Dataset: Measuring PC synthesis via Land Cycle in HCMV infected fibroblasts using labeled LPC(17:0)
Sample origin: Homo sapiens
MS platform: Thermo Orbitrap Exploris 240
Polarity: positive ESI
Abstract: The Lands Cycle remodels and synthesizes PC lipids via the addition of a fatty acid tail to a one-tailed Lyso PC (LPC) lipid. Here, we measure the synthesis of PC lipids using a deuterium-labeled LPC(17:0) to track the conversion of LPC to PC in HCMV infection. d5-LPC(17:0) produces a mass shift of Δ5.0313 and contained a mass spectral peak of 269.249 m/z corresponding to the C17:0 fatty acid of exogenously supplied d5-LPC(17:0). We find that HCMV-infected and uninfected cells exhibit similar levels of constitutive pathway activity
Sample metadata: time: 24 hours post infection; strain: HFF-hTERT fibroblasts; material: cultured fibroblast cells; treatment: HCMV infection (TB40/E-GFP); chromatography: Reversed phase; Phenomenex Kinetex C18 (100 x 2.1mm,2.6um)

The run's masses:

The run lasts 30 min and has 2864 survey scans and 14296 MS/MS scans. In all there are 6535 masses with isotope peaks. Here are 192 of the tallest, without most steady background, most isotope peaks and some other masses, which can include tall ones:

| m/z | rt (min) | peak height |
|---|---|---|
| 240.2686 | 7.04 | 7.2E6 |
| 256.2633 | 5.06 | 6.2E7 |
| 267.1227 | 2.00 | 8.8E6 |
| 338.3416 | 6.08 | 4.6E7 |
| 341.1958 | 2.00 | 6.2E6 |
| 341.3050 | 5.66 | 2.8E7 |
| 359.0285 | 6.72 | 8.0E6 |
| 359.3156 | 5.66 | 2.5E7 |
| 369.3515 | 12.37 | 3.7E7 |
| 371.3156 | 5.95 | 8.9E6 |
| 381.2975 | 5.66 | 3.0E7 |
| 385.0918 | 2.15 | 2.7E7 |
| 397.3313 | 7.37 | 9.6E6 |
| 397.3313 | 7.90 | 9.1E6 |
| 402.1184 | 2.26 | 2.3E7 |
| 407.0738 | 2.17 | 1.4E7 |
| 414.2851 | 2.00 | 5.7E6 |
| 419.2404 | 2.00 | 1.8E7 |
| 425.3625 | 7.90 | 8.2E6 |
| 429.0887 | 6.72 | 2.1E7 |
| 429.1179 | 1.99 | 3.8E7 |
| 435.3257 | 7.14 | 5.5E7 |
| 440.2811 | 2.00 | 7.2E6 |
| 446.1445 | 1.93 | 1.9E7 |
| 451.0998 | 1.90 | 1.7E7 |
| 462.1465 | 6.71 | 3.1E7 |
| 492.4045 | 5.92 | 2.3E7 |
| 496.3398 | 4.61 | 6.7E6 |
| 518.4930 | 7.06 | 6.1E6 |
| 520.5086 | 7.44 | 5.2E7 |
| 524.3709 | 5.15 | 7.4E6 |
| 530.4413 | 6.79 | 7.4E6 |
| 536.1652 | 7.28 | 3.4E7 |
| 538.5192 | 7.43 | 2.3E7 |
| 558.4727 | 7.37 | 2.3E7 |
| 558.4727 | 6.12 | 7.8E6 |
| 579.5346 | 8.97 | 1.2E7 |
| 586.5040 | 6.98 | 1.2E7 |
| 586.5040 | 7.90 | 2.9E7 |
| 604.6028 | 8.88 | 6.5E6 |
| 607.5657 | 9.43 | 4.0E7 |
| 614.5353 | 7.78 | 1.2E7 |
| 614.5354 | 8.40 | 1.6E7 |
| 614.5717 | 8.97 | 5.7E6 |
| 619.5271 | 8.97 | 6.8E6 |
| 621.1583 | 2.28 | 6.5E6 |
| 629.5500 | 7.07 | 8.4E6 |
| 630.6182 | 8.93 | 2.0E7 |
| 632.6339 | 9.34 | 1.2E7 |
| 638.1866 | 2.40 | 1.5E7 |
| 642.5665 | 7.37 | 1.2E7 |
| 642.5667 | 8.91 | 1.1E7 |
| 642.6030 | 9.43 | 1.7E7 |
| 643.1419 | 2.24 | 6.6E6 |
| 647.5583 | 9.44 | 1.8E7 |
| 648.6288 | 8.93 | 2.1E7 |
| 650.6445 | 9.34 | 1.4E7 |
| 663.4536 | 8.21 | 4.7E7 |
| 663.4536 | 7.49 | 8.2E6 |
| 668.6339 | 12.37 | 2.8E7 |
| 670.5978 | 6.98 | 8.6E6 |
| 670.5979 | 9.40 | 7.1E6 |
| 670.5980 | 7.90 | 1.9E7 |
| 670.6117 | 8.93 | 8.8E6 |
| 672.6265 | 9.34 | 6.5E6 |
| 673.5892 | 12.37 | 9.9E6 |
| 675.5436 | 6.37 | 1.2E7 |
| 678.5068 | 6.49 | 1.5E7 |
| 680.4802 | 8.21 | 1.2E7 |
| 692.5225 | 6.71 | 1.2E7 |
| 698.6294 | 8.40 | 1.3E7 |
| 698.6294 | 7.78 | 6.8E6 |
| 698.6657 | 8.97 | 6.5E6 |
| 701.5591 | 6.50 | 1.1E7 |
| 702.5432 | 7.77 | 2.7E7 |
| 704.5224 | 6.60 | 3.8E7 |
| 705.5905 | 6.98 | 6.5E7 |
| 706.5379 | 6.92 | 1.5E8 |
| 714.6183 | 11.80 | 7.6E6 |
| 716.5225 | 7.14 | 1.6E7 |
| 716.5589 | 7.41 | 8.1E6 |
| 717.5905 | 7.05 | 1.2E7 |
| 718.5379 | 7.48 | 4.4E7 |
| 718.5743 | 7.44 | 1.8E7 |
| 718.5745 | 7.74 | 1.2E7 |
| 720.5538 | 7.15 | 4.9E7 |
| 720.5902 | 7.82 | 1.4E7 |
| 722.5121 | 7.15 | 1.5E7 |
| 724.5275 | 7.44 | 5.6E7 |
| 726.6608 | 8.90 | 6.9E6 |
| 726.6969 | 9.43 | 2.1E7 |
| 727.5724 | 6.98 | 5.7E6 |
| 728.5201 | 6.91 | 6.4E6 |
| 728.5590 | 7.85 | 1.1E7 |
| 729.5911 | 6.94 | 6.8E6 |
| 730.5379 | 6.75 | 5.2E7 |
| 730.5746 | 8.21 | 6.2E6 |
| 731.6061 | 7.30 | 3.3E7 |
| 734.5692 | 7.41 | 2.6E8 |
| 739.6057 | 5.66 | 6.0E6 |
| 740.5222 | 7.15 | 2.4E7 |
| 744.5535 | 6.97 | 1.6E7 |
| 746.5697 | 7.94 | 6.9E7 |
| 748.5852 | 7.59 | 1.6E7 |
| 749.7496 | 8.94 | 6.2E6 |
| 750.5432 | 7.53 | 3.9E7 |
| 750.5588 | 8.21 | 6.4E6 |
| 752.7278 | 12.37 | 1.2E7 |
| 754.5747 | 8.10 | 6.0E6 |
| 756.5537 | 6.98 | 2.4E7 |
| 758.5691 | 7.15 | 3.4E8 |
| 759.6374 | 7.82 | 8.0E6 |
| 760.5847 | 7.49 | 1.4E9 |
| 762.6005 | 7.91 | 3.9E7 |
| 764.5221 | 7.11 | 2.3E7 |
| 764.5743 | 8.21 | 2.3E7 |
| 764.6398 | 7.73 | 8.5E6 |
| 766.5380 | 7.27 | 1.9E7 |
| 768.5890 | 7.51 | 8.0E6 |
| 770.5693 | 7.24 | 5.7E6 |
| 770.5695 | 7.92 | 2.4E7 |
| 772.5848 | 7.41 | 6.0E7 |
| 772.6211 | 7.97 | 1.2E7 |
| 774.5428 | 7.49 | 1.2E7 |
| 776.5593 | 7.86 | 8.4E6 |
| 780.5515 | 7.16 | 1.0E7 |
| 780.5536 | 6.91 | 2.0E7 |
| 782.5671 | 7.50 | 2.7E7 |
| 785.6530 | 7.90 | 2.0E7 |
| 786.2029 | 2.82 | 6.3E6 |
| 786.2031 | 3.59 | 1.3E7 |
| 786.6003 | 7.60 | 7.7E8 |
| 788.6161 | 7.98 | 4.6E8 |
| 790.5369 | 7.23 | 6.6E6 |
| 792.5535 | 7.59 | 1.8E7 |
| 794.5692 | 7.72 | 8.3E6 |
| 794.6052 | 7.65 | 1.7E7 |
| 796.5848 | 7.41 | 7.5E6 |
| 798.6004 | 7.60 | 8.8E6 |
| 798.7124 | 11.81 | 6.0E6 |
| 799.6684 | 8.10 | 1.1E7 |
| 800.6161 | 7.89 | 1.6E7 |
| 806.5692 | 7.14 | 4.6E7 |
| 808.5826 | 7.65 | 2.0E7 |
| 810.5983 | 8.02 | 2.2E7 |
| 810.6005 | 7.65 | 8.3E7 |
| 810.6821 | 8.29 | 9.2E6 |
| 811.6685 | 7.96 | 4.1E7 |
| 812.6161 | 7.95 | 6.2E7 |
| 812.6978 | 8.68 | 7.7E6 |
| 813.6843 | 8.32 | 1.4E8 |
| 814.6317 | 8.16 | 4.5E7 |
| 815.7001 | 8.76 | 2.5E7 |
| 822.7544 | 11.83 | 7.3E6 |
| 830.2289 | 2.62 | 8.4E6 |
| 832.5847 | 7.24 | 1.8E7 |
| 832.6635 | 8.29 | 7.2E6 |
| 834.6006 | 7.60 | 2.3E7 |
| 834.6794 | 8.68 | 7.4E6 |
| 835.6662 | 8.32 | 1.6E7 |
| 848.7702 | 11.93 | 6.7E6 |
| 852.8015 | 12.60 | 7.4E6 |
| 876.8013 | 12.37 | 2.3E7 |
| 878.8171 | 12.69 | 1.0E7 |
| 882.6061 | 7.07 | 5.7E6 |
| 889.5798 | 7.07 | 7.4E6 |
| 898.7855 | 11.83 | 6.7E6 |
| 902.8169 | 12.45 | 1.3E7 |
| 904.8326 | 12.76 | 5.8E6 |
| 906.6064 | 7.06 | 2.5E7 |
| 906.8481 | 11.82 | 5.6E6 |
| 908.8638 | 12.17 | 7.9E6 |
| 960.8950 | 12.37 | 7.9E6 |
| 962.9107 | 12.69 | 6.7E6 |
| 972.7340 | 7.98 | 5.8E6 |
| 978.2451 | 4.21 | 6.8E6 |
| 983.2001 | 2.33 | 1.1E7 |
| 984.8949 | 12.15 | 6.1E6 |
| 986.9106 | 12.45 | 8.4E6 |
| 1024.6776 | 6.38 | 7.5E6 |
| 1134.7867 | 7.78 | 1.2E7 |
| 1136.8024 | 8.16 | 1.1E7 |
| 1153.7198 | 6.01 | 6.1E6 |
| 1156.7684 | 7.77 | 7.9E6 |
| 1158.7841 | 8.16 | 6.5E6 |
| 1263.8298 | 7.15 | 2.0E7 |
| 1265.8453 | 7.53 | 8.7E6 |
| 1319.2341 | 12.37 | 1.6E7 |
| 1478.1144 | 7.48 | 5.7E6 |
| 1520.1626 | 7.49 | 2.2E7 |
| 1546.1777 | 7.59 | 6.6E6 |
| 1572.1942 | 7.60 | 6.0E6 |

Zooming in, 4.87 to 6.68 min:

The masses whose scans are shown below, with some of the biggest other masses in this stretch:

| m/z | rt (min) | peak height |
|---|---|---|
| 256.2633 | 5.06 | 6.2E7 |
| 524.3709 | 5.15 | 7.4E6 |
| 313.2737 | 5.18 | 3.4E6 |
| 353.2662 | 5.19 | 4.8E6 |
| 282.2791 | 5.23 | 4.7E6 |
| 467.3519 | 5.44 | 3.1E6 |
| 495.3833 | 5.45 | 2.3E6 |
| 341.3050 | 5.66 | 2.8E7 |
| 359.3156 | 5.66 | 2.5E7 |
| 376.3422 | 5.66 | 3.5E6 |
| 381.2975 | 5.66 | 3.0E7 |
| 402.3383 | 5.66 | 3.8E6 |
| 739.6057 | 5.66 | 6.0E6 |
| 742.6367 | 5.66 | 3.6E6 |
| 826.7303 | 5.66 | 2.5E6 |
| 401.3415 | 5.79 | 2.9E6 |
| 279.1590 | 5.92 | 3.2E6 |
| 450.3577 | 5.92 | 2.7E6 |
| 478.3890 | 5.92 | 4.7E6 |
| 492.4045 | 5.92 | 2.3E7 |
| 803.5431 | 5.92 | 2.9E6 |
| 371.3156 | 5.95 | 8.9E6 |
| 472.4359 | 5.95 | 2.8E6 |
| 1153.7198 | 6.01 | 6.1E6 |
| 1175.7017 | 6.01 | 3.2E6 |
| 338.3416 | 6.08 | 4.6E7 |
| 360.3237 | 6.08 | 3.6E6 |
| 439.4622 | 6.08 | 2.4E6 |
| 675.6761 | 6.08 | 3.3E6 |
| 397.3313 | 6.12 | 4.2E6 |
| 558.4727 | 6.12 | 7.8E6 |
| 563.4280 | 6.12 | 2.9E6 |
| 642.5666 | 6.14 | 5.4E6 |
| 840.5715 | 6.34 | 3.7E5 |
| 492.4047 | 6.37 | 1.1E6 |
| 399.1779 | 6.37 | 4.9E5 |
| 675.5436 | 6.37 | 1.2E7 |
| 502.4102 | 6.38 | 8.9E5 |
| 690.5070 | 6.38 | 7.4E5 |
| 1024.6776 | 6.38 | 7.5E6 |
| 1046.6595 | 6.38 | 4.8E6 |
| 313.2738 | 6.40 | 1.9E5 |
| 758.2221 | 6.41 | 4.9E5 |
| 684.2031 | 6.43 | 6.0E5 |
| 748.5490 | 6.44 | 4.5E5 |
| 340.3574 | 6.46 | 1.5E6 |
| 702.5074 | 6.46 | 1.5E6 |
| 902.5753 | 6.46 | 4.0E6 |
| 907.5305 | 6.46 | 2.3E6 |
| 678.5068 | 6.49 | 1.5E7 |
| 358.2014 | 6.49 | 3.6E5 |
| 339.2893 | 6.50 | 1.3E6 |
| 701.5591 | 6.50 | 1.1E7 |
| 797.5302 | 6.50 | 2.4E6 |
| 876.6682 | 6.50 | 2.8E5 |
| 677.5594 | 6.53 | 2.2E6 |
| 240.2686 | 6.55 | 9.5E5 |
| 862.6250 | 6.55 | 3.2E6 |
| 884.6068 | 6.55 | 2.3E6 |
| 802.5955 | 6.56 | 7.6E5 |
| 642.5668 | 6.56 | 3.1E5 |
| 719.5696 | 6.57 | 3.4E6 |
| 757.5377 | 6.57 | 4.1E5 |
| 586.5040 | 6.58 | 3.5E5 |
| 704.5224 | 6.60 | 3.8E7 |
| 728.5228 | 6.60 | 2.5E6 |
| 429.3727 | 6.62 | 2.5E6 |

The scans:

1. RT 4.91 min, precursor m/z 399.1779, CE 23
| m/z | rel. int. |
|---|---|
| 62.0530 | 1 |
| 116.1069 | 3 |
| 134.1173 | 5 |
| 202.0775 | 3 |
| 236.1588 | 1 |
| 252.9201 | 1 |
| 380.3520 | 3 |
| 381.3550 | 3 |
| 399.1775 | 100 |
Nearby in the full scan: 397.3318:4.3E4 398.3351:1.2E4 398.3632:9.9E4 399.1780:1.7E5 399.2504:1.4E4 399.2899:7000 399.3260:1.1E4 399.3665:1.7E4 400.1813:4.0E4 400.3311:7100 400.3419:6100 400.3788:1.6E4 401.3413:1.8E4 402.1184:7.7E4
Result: Formula: undetermined. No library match.

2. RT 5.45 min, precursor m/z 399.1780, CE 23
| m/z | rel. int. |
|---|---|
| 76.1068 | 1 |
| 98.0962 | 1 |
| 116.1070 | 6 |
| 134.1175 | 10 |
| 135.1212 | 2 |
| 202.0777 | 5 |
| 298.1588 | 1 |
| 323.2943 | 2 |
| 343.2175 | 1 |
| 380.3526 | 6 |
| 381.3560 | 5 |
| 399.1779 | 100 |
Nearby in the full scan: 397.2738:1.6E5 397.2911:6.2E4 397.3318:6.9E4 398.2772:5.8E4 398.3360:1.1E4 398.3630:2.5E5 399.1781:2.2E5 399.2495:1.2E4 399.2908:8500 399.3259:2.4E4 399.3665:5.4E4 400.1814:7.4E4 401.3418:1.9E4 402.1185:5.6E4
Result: Formula: undetermined. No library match.

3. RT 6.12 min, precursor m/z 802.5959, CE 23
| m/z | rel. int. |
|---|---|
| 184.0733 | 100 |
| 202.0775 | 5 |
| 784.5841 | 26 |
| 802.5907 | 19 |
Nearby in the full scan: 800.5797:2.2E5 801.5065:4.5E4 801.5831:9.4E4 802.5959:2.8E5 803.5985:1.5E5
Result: Probably PC 36:2;O, C44H84NO9P, as [M+H]+.
Peak formulas, by exact mass:
184.0733 C5H15NO4P+
784.5841 C44H83NO8P+
802.5907 precursor

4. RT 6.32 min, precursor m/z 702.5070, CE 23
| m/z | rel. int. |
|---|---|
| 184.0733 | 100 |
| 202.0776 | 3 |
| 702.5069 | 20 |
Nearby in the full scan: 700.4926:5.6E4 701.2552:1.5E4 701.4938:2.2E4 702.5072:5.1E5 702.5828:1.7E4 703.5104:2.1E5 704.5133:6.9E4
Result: C38H73NO8P+; most likely C38H72NO8P as [M+H]+. No structure assigned.
Peak formulas, by exact mass:
184.0733 C5H15NO4P+
702.5069 precursor

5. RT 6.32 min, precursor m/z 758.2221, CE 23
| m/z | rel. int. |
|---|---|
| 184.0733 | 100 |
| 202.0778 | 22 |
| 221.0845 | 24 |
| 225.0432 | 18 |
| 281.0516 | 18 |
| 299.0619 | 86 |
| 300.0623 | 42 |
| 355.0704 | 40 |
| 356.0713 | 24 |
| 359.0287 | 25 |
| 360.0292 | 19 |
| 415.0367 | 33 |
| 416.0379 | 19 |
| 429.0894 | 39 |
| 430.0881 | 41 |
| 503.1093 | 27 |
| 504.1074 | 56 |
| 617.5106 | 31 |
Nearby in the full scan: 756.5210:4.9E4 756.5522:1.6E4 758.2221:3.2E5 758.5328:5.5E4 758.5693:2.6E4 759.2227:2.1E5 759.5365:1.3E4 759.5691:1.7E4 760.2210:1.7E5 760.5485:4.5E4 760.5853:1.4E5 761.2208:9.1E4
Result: Formula: undetermined. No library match.

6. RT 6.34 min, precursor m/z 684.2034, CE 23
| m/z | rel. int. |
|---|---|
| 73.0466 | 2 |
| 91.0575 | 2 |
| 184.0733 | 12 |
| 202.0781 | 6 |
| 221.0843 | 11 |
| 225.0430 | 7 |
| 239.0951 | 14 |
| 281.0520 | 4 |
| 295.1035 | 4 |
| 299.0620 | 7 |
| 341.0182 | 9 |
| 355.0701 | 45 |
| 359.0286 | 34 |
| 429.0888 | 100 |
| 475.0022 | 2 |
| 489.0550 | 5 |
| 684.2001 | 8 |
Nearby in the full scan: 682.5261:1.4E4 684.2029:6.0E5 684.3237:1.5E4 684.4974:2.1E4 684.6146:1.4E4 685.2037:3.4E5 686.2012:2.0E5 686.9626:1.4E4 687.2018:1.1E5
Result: Likely siloxane background ion.

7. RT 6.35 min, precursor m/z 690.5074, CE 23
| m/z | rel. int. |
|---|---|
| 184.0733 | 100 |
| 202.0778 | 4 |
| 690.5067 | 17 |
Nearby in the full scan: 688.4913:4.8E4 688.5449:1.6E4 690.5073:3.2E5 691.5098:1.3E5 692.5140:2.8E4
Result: C37H73NO8P+; most likely C37H72NO8P as [M+H]+. No structure assigned.
Peak formulas, by exact mass:
184.0733 C5H15NO4P+
690.5067 precursor

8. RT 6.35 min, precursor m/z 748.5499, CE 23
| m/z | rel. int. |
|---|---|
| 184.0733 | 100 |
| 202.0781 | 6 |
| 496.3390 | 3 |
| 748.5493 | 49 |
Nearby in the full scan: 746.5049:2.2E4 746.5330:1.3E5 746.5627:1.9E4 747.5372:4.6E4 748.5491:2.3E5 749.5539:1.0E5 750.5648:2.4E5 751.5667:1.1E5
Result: A weak lead: PS O-34:1, C40H78NO9P, [M+H]+.
Peak formulas, by exact mass:
184.0733 C5H15NO4P+
748.5493 precursor

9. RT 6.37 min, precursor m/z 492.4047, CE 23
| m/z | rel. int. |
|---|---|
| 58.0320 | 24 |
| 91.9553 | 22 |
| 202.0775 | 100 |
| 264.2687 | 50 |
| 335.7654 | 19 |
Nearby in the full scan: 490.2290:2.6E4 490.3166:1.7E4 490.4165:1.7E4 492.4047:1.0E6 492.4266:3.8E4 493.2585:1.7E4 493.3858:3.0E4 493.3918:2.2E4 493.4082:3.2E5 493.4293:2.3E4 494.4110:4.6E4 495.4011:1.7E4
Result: Ion formula probably C30H54NO4+. A better scan would help confirm this.

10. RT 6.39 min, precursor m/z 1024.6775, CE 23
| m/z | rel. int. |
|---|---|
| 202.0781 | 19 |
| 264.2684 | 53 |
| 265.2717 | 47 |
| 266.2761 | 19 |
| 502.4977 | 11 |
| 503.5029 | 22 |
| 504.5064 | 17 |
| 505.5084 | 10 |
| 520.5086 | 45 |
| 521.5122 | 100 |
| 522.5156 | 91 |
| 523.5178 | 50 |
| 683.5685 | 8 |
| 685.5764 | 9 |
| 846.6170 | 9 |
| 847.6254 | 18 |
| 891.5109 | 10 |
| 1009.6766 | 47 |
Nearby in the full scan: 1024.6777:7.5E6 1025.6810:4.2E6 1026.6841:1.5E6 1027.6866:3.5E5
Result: Composition C52H98NO18+; not identified further. Much of the strong signal is not assigned to this ion.

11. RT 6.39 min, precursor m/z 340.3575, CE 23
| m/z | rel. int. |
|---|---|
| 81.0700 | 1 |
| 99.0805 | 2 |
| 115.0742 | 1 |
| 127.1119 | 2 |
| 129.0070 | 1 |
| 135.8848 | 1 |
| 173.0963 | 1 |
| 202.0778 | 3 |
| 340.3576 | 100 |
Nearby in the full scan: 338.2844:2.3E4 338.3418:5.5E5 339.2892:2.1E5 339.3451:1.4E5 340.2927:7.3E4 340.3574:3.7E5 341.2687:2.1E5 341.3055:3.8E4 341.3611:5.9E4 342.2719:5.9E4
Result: Ion formula probably C22H46NO+. A better scan would help confirm this.
Peak formulas, by exact mass:
81.0700 C6H9+
99.0805 C6H11O+
127.1119 C8H15O+
340.3576 precursor

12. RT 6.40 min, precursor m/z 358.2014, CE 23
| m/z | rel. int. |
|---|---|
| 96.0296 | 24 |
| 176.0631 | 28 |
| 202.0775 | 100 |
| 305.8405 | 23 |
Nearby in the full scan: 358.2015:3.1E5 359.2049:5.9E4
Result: Ion formula probably C21H28NO4+. A better scan would help confirm this.

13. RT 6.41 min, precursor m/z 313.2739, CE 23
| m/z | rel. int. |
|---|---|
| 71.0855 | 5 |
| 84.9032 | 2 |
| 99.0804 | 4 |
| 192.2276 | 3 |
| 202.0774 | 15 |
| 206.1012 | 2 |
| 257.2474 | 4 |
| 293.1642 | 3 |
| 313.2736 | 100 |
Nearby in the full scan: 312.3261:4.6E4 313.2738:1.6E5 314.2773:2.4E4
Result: Composition C19H37O3+; not identified further. A better scan would help confirm this.

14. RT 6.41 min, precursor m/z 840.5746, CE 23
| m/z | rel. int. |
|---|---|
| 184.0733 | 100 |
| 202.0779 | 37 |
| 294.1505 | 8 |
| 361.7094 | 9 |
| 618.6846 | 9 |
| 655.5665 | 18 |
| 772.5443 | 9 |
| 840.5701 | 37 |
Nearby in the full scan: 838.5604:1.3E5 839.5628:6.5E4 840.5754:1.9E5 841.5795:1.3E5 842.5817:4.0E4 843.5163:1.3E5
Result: Probably PS 40:4, C46H82NO10P, as [M+H]+.
Peak formulas, by exact mass:
184.0733 C5H15NO4P+
655.5665 C43H75O4+
840.5701 precursor

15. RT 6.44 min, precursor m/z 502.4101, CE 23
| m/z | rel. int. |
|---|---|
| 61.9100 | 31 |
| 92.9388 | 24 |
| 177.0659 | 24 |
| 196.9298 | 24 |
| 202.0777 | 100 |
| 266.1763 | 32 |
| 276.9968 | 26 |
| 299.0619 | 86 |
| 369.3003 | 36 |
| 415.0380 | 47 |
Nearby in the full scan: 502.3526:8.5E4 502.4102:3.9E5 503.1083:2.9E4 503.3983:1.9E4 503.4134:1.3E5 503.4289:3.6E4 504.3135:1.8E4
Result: Likely siloxane background ion. A better scan would help confirm this.

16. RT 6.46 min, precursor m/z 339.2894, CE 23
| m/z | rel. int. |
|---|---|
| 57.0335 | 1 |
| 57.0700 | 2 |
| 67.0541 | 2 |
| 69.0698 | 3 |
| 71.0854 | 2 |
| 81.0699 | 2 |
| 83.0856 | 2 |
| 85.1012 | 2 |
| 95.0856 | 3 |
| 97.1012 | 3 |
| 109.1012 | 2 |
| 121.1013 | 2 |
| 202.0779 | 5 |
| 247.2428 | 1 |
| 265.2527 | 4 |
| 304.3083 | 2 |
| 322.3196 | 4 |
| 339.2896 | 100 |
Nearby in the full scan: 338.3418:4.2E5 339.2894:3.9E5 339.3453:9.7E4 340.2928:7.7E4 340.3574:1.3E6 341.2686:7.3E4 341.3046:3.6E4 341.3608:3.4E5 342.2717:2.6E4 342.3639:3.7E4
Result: Composition C21H39O3+; not identified further.
Peak formulas, by exact mass:
57.0335 C3H5O+
57.0700 C4H9+
67.0541 C5H7+
69.0698 C5H9+
71.0854 C5H11+
81.0699 C6H9+
83.0856 C6H11+
85.1012 C6H13+
95.0856 C7H11+
97.1012 C7H13+
109.1012 C8H13+
121.1013 C9H13+
247.2428 C18H31+
265.2527 C18H33O+
339.2896 precursor

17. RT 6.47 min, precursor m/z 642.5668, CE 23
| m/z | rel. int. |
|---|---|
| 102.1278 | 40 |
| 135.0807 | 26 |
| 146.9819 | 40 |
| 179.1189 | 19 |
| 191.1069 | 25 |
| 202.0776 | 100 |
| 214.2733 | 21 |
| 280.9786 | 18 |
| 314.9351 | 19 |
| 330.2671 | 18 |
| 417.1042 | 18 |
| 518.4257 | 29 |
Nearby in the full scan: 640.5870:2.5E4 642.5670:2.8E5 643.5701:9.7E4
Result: Ion formula probably C38H76NO6+. A better scan would help confirm this.

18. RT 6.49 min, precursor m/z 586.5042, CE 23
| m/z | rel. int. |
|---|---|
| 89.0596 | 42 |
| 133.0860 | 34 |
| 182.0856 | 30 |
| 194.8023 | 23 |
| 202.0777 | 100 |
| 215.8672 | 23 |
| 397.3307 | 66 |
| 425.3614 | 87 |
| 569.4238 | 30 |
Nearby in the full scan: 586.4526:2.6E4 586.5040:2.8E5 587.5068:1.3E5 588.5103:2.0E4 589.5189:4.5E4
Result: Composition C34H68NO6+; not identified further.
Peak formulas, by exact mass:
397.3307 C24H45O4+
425.3614 C26H49O4+

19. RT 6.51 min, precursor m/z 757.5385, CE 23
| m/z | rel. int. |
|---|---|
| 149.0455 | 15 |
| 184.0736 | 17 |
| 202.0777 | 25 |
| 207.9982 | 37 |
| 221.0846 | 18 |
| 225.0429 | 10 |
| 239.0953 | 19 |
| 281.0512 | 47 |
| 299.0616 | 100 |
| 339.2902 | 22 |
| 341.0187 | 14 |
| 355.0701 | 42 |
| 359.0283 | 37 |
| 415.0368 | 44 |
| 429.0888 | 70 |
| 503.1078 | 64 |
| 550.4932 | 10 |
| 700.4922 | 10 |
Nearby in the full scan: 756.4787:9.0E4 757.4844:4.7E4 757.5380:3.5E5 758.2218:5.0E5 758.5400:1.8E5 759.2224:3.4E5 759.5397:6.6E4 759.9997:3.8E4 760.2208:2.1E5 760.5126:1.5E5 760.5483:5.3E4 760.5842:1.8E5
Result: Formula: undetermined. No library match. The spectrum may be mixed.

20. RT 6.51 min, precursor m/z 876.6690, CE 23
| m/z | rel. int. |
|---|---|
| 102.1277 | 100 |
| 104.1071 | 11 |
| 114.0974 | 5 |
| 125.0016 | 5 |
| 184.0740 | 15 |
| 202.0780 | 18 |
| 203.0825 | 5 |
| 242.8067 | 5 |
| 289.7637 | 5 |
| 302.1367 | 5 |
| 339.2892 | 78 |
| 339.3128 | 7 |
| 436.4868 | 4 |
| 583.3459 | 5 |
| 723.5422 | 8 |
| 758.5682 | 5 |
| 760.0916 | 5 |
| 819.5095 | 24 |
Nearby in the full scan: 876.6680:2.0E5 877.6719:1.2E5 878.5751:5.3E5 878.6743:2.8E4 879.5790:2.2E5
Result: Formula: undetermined. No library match.

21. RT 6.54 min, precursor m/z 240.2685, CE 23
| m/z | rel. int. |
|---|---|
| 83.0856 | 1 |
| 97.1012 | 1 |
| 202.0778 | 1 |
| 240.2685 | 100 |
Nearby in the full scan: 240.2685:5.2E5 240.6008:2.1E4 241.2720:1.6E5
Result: Ion formula probably C16H34N+.
Peak formulas, by exact mass:
83.0856 C6H11+
97.1012 C7H13+
240.2685 precursor

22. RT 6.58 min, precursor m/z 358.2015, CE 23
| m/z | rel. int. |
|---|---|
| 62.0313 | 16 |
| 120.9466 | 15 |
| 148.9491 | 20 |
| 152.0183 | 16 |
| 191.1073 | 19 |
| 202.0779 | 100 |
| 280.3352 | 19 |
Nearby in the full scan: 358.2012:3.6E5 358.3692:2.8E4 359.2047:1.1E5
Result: Ion formula probably C21H28NO4+. A better scan would help confirm this.

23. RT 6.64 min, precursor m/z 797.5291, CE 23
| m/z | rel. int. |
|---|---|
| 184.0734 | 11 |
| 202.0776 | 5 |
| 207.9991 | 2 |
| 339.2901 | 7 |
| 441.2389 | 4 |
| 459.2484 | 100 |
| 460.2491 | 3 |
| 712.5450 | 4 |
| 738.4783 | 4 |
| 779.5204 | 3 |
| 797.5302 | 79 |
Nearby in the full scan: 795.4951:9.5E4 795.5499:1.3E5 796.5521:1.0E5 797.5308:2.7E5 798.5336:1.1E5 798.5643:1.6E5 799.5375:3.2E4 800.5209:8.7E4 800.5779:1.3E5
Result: Ion formula probably C42H79NaO10P+. Likely class: Glycerophospholipids.
Peak formulas, by exact mass:
339.2901 C21H39O3+
459.2484 C21H41NaO7P+
797.5302 precursor

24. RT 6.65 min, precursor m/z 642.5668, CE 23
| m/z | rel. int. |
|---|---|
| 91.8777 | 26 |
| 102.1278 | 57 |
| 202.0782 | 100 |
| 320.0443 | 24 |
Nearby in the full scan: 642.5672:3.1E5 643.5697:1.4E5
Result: Ion formula probably C38H76NO6+. A better scan would help confirm this.

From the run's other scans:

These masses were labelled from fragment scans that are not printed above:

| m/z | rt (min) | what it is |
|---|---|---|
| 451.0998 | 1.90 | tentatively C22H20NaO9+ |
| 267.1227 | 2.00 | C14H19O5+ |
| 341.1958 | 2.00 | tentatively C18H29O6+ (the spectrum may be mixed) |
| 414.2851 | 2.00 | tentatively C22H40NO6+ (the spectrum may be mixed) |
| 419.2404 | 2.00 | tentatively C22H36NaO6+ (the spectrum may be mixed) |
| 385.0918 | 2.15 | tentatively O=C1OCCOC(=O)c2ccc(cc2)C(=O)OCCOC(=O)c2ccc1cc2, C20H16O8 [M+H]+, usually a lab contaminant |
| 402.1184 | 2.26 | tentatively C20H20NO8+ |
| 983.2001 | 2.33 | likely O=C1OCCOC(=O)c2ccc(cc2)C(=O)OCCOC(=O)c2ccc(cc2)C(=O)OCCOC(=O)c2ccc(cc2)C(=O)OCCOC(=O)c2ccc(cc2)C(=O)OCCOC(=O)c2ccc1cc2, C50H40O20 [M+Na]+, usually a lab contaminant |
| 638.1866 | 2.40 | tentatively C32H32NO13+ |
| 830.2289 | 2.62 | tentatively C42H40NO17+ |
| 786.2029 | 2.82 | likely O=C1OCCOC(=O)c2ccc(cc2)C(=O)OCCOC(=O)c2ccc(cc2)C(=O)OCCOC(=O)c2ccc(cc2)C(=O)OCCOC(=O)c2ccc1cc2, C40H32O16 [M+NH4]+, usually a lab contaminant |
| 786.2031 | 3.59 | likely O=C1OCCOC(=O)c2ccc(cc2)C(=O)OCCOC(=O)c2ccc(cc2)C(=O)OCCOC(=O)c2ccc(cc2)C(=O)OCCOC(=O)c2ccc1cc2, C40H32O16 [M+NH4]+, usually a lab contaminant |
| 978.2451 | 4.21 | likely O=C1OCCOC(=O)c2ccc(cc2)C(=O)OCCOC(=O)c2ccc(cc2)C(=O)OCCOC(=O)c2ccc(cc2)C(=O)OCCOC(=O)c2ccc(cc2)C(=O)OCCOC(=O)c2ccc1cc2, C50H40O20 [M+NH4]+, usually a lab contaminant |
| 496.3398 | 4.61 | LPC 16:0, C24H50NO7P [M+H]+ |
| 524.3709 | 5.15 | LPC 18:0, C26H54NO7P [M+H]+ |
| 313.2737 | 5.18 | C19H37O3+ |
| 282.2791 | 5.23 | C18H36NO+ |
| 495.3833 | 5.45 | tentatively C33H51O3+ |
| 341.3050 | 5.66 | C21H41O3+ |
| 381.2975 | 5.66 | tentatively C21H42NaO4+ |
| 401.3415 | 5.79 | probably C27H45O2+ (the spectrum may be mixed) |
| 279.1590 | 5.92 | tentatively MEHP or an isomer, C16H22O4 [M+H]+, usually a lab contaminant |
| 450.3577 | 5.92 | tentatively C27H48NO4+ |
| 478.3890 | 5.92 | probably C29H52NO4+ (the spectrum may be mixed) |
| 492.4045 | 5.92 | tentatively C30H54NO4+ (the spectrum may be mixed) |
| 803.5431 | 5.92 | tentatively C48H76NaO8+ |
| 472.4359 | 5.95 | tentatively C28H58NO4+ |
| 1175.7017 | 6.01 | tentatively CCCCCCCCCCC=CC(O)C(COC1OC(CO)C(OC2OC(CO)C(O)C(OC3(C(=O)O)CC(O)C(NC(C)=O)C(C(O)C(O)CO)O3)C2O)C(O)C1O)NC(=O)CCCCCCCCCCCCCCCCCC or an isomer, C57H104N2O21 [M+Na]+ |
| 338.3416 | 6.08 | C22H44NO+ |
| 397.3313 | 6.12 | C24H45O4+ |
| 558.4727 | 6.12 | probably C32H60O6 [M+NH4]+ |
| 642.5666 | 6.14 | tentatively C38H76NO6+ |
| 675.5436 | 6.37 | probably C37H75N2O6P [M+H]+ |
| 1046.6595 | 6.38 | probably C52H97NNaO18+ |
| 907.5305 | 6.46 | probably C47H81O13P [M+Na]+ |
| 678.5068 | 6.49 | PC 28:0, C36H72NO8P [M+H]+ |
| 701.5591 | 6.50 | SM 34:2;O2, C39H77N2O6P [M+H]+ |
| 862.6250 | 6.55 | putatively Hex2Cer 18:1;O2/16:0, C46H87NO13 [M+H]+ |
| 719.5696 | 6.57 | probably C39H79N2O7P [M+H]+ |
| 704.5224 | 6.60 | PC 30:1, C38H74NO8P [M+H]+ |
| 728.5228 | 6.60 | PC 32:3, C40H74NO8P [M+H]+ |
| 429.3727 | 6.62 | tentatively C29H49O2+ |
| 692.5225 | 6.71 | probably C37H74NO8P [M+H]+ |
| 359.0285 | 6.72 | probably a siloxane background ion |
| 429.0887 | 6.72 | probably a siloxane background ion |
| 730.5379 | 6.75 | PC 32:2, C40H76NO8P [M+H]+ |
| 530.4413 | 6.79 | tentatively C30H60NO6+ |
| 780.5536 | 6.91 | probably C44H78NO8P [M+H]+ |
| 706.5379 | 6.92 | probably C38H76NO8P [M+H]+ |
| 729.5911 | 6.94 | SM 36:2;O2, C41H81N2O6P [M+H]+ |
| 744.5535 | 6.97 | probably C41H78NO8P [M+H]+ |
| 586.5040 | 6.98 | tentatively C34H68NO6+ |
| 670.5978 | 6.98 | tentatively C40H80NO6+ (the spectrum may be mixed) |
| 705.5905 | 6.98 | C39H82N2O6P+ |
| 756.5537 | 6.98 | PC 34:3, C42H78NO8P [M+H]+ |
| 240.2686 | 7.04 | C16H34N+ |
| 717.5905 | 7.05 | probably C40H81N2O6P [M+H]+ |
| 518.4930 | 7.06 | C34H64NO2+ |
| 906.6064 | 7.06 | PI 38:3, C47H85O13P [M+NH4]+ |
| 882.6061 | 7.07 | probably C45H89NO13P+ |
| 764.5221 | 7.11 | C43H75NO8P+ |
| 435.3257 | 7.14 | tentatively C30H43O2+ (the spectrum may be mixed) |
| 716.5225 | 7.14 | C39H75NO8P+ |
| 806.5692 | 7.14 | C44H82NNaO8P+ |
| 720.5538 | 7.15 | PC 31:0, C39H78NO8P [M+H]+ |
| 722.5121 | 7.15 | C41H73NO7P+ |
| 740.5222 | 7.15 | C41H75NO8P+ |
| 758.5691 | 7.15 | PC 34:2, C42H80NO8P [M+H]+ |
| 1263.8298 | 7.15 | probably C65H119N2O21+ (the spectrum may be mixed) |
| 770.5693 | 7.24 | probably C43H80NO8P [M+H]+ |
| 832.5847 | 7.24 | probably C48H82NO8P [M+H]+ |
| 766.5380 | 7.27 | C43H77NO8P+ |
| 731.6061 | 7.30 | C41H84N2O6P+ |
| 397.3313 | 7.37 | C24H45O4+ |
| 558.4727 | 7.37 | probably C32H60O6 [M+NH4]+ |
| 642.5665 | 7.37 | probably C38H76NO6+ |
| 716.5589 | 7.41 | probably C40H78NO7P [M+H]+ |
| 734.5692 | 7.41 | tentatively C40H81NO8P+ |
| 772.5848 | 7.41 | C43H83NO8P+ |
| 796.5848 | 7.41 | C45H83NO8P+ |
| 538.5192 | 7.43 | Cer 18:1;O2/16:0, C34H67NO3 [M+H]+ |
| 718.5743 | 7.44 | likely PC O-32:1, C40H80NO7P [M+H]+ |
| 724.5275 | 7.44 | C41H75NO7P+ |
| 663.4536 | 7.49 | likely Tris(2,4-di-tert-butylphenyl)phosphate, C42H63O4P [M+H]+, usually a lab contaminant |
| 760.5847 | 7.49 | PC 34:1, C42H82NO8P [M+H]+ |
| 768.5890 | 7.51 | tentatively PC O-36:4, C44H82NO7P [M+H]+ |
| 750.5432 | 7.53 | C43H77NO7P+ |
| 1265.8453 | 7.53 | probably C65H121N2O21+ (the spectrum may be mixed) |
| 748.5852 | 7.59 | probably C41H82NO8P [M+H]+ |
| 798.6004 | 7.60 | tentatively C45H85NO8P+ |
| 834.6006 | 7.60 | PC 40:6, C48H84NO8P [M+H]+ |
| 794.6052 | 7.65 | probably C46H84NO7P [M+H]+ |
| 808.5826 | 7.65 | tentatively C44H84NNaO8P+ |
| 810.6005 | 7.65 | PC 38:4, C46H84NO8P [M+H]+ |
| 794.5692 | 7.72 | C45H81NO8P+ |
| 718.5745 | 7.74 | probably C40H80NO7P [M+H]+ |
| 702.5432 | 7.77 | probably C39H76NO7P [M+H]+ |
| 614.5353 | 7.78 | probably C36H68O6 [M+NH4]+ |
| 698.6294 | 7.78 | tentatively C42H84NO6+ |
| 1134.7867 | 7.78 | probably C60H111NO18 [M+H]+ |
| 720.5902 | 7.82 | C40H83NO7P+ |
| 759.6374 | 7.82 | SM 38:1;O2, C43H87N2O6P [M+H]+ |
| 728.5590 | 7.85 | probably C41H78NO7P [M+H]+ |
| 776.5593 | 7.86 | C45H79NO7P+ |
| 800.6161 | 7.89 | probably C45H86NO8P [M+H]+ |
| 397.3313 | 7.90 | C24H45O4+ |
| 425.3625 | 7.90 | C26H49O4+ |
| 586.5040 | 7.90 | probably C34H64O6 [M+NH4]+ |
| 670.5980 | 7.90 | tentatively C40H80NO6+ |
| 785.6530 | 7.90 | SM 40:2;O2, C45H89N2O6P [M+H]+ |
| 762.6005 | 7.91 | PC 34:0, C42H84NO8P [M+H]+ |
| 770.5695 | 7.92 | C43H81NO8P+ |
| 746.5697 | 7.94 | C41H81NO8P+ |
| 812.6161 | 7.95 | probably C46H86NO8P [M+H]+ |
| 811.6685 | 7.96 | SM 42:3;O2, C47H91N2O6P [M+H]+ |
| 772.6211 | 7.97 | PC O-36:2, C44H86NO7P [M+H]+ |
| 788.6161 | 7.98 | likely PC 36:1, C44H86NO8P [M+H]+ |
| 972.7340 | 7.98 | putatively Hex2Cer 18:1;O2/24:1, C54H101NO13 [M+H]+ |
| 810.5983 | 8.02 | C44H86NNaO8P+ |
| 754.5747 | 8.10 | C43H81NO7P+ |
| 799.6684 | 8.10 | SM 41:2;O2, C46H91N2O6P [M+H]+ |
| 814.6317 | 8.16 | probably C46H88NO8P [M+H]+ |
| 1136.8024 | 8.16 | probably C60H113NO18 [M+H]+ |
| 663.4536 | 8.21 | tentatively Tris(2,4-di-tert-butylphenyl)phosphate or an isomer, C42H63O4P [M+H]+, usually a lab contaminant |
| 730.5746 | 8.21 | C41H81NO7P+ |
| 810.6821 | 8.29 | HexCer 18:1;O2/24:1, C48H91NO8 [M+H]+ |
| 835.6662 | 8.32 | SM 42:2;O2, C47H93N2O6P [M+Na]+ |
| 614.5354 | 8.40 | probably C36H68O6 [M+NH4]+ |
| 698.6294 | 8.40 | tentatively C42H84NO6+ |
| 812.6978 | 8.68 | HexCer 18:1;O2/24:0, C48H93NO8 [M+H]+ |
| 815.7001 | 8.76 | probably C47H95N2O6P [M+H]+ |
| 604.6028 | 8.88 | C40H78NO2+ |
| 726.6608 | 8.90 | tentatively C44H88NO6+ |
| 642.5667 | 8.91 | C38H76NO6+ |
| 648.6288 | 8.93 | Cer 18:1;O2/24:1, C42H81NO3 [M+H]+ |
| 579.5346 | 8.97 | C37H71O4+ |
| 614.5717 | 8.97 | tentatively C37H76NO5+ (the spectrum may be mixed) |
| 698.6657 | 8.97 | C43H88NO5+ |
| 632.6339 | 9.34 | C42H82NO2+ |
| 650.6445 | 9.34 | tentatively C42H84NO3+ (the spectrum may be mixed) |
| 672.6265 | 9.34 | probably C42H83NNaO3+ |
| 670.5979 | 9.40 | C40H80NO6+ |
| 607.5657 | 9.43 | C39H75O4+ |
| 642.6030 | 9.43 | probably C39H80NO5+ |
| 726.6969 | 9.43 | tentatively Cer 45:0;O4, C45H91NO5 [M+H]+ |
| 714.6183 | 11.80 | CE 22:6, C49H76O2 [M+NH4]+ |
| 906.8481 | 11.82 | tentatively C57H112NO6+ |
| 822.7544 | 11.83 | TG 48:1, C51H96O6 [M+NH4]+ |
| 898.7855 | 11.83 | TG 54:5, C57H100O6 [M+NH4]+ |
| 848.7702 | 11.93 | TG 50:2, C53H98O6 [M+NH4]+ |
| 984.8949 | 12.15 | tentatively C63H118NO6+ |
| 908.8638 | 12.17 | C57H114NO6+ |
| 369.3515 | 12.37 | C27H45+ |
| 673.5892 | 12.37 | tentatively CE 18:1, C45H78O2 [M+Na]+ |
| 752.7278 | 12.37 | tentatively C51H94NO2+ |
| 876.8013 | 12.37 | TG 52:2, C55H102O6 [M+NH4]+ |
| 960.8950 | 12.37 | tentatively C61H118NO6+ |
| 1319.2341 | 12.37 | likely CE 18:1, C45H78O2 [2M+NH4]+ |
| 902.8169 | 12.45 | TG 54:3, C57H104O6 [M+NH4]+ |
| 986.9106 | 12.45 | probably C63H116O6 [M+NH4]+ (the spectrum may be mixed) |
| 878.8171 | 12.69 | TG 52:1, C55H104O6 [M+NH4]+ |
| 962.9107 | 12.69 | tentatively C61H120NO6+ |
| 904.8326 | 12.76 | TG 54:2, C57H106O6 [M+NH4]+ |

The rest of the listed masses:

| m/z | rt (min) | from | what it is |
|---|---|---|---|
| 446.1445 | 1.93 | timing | probably [M+NH4]+ of the molecule that gives 451.0998 (tentatively C22H20O9) |
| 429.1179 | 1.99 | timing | probably [M+H]+ of the molecule that gives 451.0998 (tentatively C22H20O9) |
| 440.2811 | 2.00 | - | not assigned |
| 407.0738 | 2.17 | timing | probably [M+Na]+ of the molecule that gives 385.0918 (C20H16O8), usually a lab contaminant |
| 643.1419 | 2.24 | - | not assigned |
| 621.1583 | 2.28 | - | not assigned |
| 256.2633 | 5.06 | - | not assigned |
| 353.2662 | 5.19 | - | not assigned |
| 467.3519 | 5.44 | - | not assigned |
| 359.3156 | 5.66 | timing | probably [M+H]+ of the molecule that gives 381.2975 (tentatively C21H42O4) |
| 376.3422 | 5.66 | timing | probably [M+NH4]+ of the molecule that gives 381.2975 (tentatively C21H42O4) |
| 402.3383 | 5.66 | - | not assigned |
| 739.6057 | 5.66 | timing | probably [2M+Na]+ of the molecule that gives 381.2975 (tentatively C21H42O4) |
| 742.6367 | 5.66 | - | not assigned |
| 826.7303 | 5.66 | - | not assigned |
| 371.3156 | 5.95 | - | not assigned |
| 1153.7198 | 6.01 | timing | probably [M+H]+ of the molecule that gives 1175.7017 (C57H104N2O21) |
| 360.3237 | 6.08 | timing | probably [M+Na]+ of the molecule that gives 338.3416 (C22H43NO) |
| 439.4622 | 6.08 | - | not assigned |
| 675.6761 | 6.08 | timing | probably [2M+H]+ of the molecule that gives 338.3416 (C22H43NO) |
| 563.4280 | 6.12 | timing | probably [M+Na]+ of the molecule that gives 558.4727 (C32H60O6) |
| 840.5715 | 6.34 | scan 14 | likely PS 40:4, C46H82NO10P [M+H]+ |
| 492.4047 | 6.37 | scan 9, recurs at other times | tentatively C30H54NO4+ (perhaps background, or a peak's tail) |
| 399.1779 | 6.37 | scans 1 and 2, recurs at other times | not assigned (perhaps background, or a peak's tail) |
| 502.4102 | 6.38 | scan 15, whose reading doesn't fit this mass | not assigned |
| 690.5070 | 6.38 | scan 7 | probably C37H72NO8P [M+H]+ |
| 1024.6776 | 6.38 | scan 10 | probably C52H98NO18+ (the spectrum may be mixed) |
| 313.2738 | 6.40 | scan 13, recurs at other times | probably C19H37O3+ (perhaps background, or a peak's tail) |
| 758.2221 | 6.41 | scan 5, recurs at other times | not assigned (perhaps background, or a peak's tail) |
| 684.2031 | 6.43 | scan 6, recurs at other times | probably a siloxane background ion (perhaps background, or a peak's tail) |
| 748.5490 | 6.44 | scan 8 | tentatively PS O-34:1, C40H78NO9P [M+H]+ |
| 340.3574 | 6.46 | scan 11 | tentatively C22H46NO+ |
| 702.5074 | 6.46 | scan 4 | probably C38H72NO8P [M+H]+ |
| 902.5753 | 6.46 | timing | probably [M+NH4]+ of the molecule that gives 907.5305 (C47H81O13P) |
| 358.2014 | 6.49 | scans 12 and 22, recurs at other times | tentatively C21H28NO4+ (perhaps background, or a peak's tail) |
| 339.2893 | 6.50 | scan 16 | C21H39O3+ |
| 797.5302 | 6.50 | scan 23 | tentatively C42H79NaO10P+ |
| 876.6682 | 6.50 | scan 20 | not assigned |
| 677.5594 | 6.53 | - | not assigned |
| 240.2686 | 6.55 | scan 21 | tentatively C16H34N+ |
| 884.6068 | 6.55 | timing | probably [M+Na]+ of the molecule that gives 862.6250 (putatively Hex2Cer 18:1;O2/16:0) |
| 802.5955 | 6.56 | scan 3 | likely PC 36:2;O, C44H84NO9P [M+H]+ |
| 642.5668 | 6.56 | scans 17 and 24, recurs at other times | tentatively C38H76NO6+ (perhaps background, or a peak's tail) |
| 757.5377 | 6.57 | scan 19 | not assigned |
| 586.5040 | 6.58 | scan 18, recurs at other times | C34H68NO6+ (perhaps background, or a peak's tail) |
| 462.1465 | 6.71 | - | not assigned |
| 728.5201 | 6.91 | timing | probably [M+Na]+ of the molecule that gives 706.5379 (C38H76NO8P) |
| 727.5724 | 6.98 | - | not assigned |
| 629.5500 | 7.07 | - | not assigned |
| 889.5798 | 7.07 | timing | probably [M+H]+ of the molecule that gives 906.6064 (PI 38:3) |
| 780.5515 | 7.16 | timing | probably [M+Na]+ of the molecule that gives 758.5691 (PC 34:2) |
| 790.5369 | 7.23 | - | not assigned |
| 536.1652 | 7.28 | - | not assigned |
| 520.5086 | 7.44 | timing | probably [M+H-H2O]+ of the molecule that gives 538.5192 (Cer 18:1;O2/16:0) |
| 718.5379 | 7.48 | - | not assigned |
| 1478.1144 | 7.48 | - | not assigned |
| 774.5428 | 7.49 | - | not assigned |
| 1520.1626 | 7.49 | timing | probably [2M+H]+ of the molecule that gives 760.5847 (PC 34:1) |
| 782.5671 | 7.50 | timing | probably [M+Na]+ of the molecule that gives 760.5847 (PC 34:1) |
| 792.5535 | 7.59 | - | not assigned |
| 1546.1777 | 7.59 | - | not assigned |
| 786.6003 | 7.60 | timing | probably [M+H]+ of the molecule that gives 808.5826 (tentatively C44H84NO8P) |
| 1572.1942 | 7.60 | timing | probably [2M+H]+ of the molecule that gives 808.5826 (tentatively C44H84NO8P) |
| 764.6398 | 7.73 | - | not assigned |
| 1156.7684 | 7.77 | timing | probably [M+Na]+ of the molecule that gives 1134.7867 (C60H111NO18) |
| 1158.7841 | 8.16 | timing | probably [M+Na]+ of the molecule that gives 1136.8024 (C60H113NO18) |
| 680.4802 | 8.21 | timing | probably [M+NH4]+ of the molecule that gives 663.4536 (tentatively Tris(2,4-di-tert-butylphenyl)phosphate or an isomer), usually a lab contaminant |
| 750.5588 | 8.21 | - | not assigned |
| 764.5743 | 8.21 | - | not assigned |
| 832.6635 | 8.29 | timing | probably [M+Na]+ of the molecule that gives 810.6821 (HexCer 18:1;O2/24:1) |
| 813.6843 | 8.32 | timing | probably [M+H]+ of the molecule that gives 835.6662 (SM 42:2;O2) |
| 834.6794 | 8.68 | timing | probably [M+Na]+ of the molecule that gives 812.6978 (HexCer 18:1;O2/24:0) |
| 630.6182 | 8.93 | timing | probably [M+H-H2O]+ of the molecule that gives 648.6288 (Cer 18:1;O2/24:1) |
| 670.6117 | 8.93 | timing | probably [M+Na]+ of the molecule that gives 648.6288 (Cer 18:1;O2/24:1) |
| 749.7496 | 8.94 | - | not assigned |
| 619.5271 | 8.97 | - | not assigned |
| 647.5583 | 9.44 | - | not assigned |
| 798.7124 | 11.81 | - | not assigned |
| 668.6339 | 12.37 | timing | probably [M+NH4]+ of the molecule that gives 1319.2341 (likely CE 18:1) |
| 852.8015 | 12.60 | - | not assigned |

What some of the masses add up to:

- At 1.90 min, 3 masses probably come from one molecule, C22H20O9: 451.0998 [M+Na]+, 429.1179 [M+H]+ and 446.1445 [M+NH4]+.
- At 2.15 min, 2 masses probably come from one molecule, tentatively O=C1OCCOC(=O)c2ccc(cc2)C(=O)OCCOC(=O)c2ccc1cc2 (C20H16O8), usually a lab contaminant: 385.0918 [M+H]+ and 407.0738 [M+Na]+.
- At 5.66 min, 4 masses probably come from one molecule, C21H42O4: 381.2975 [M+Na]+, 359.3156 [M+H]+, 376.3422 [M+NH4]+ and 739.6057 [2M+Na]+.
- At 6.01 min, 2 masses probably come from one molecule, tentatively CCCCCCCCCCC=CC(O)C(COC1OC(CO)C(OC2OC(CO)C(O)C(OC3(C(=O)O)CC(O)C(NC(C)=O)C(C(O)C(O)CO)O3)C2O)C(O)C1O)NC(=O)CCCCCCCCCCCCCCCCCC or an isomer (C57H104N2O21): 1175.7017 [M+Na]+ and 1153.7198 [M+H]+.
- At 6.08 min, 3 masses probably come from one molecule, C22H43NO: 338.3416 [M+H]+, 360.3237 [M+Na]+ and 675.6761 [2M+H]+.
- At 6.12 min, 2 masses probably come from one molecule, C32H60O6: 558.4727 [M+NH4]+ and 563.4280 [M+Na]+.
- At 6.46 min, 2 masses probably come from one molecule, C47H81O13P: 907.5305 [M+Na]+ and 902.5753 [M+NH4]+.
- At 6.55 min, 2 masses probably come from one molecule, putatively Hex2Cer 18:1;O2/16:0 (C46H87NO13): 862.6250 [M+H]+ and 884.6068 [M+Na]+.
- At 6.92 min, 2 masses probably come from one molecule, C38H76NO8P: 706.5379 [M+H]+ and 728.5201 [M+Na]+.
- At 7.06 min, 2 masses probably come from one molecule, PI 38:3 (C47H85O13P): 906.6064 [M+NH4]+ and 889.5798 [M+H]+.
- At 7.15 min, 2 masses probably come from one molecule, PC 34:2 (C42H80NO8P): 758.5691 [M+H]+ and 780.5515 [M+Na]+.
- At 7.43 min, 2 masses probably come from one molecule, Cer 18:1;O2/16:0 (C34H67NO3): 538.5192 [M+H]+ and 520.5086 [M+H-H2O]+.
- At 7.49 min, 3 masses probably come from one molecule, PC 34:1 (C42H82NO8P): 760.5847 [M+H]+, 782.5671 [M+Na]+ and 1520.1626 [2M+H]+.
- At 7.65 min, 3 masses probably come from one molecule, C44H84NO8P: 808.5826 [M+Na]+, 786.6003 [M+H]+ and 1572.1942 [2M+H]+.
- At 7.78 min, 2 masses probably come from one molecule, C60H111NO18: 1134.7867 [M+H]+ and 1156.7684 [M+Na]+.
- At 8.16 min, 2 masses probably come from one molecule, C60H113NO18: 1136.8024 [M+H]+ and 1158.7841 [M+Na]+.
- At 8.21 min, 2 masses probably come from one molecule, tentatively Tris(2,4-di-tert-butylphenyl)phosphate or an isomer (C42H63O4P), usually a lab contaminant: 663.4536 [M+H]+ and 680.4802 [M+NH4]+.
- At 8.29 min, 2 masses probably come from one molecule, HexCer 18:1;O2/24:1 (C48H91NO8): 810.6821 [M+H]+ and 832.6635 [M+Na]+.
- At 8.32 min, 2 masses probably come from one molecule, SM 42:2;O2 (C47H93N2O6P): 835.6662 [M+Na]+ and 813.6843 [M+H]+.
- At 8.68 min, 2 masses probably come from one molecule, HexCer 18:1;O2/24:0 (C48H93NO8): 812.6978 [M+H]+ and 834.6794 [M+Na]+.
- At 8.93 min, 3 masses probably come from one molecule, Cer 18:1;O2/24:1 (C42H81NO3): 648.6288 [M+H]+, 670.6117 [M+Na]+ and 630.6182 [M+H-H2O]+.
- At 12.37 min, 2 masses probably come from one molecule, likely CE 18:1 (C45H78O2): 1319.2341 [2M+NH4]+ and 668.6339 [M+NH4]+.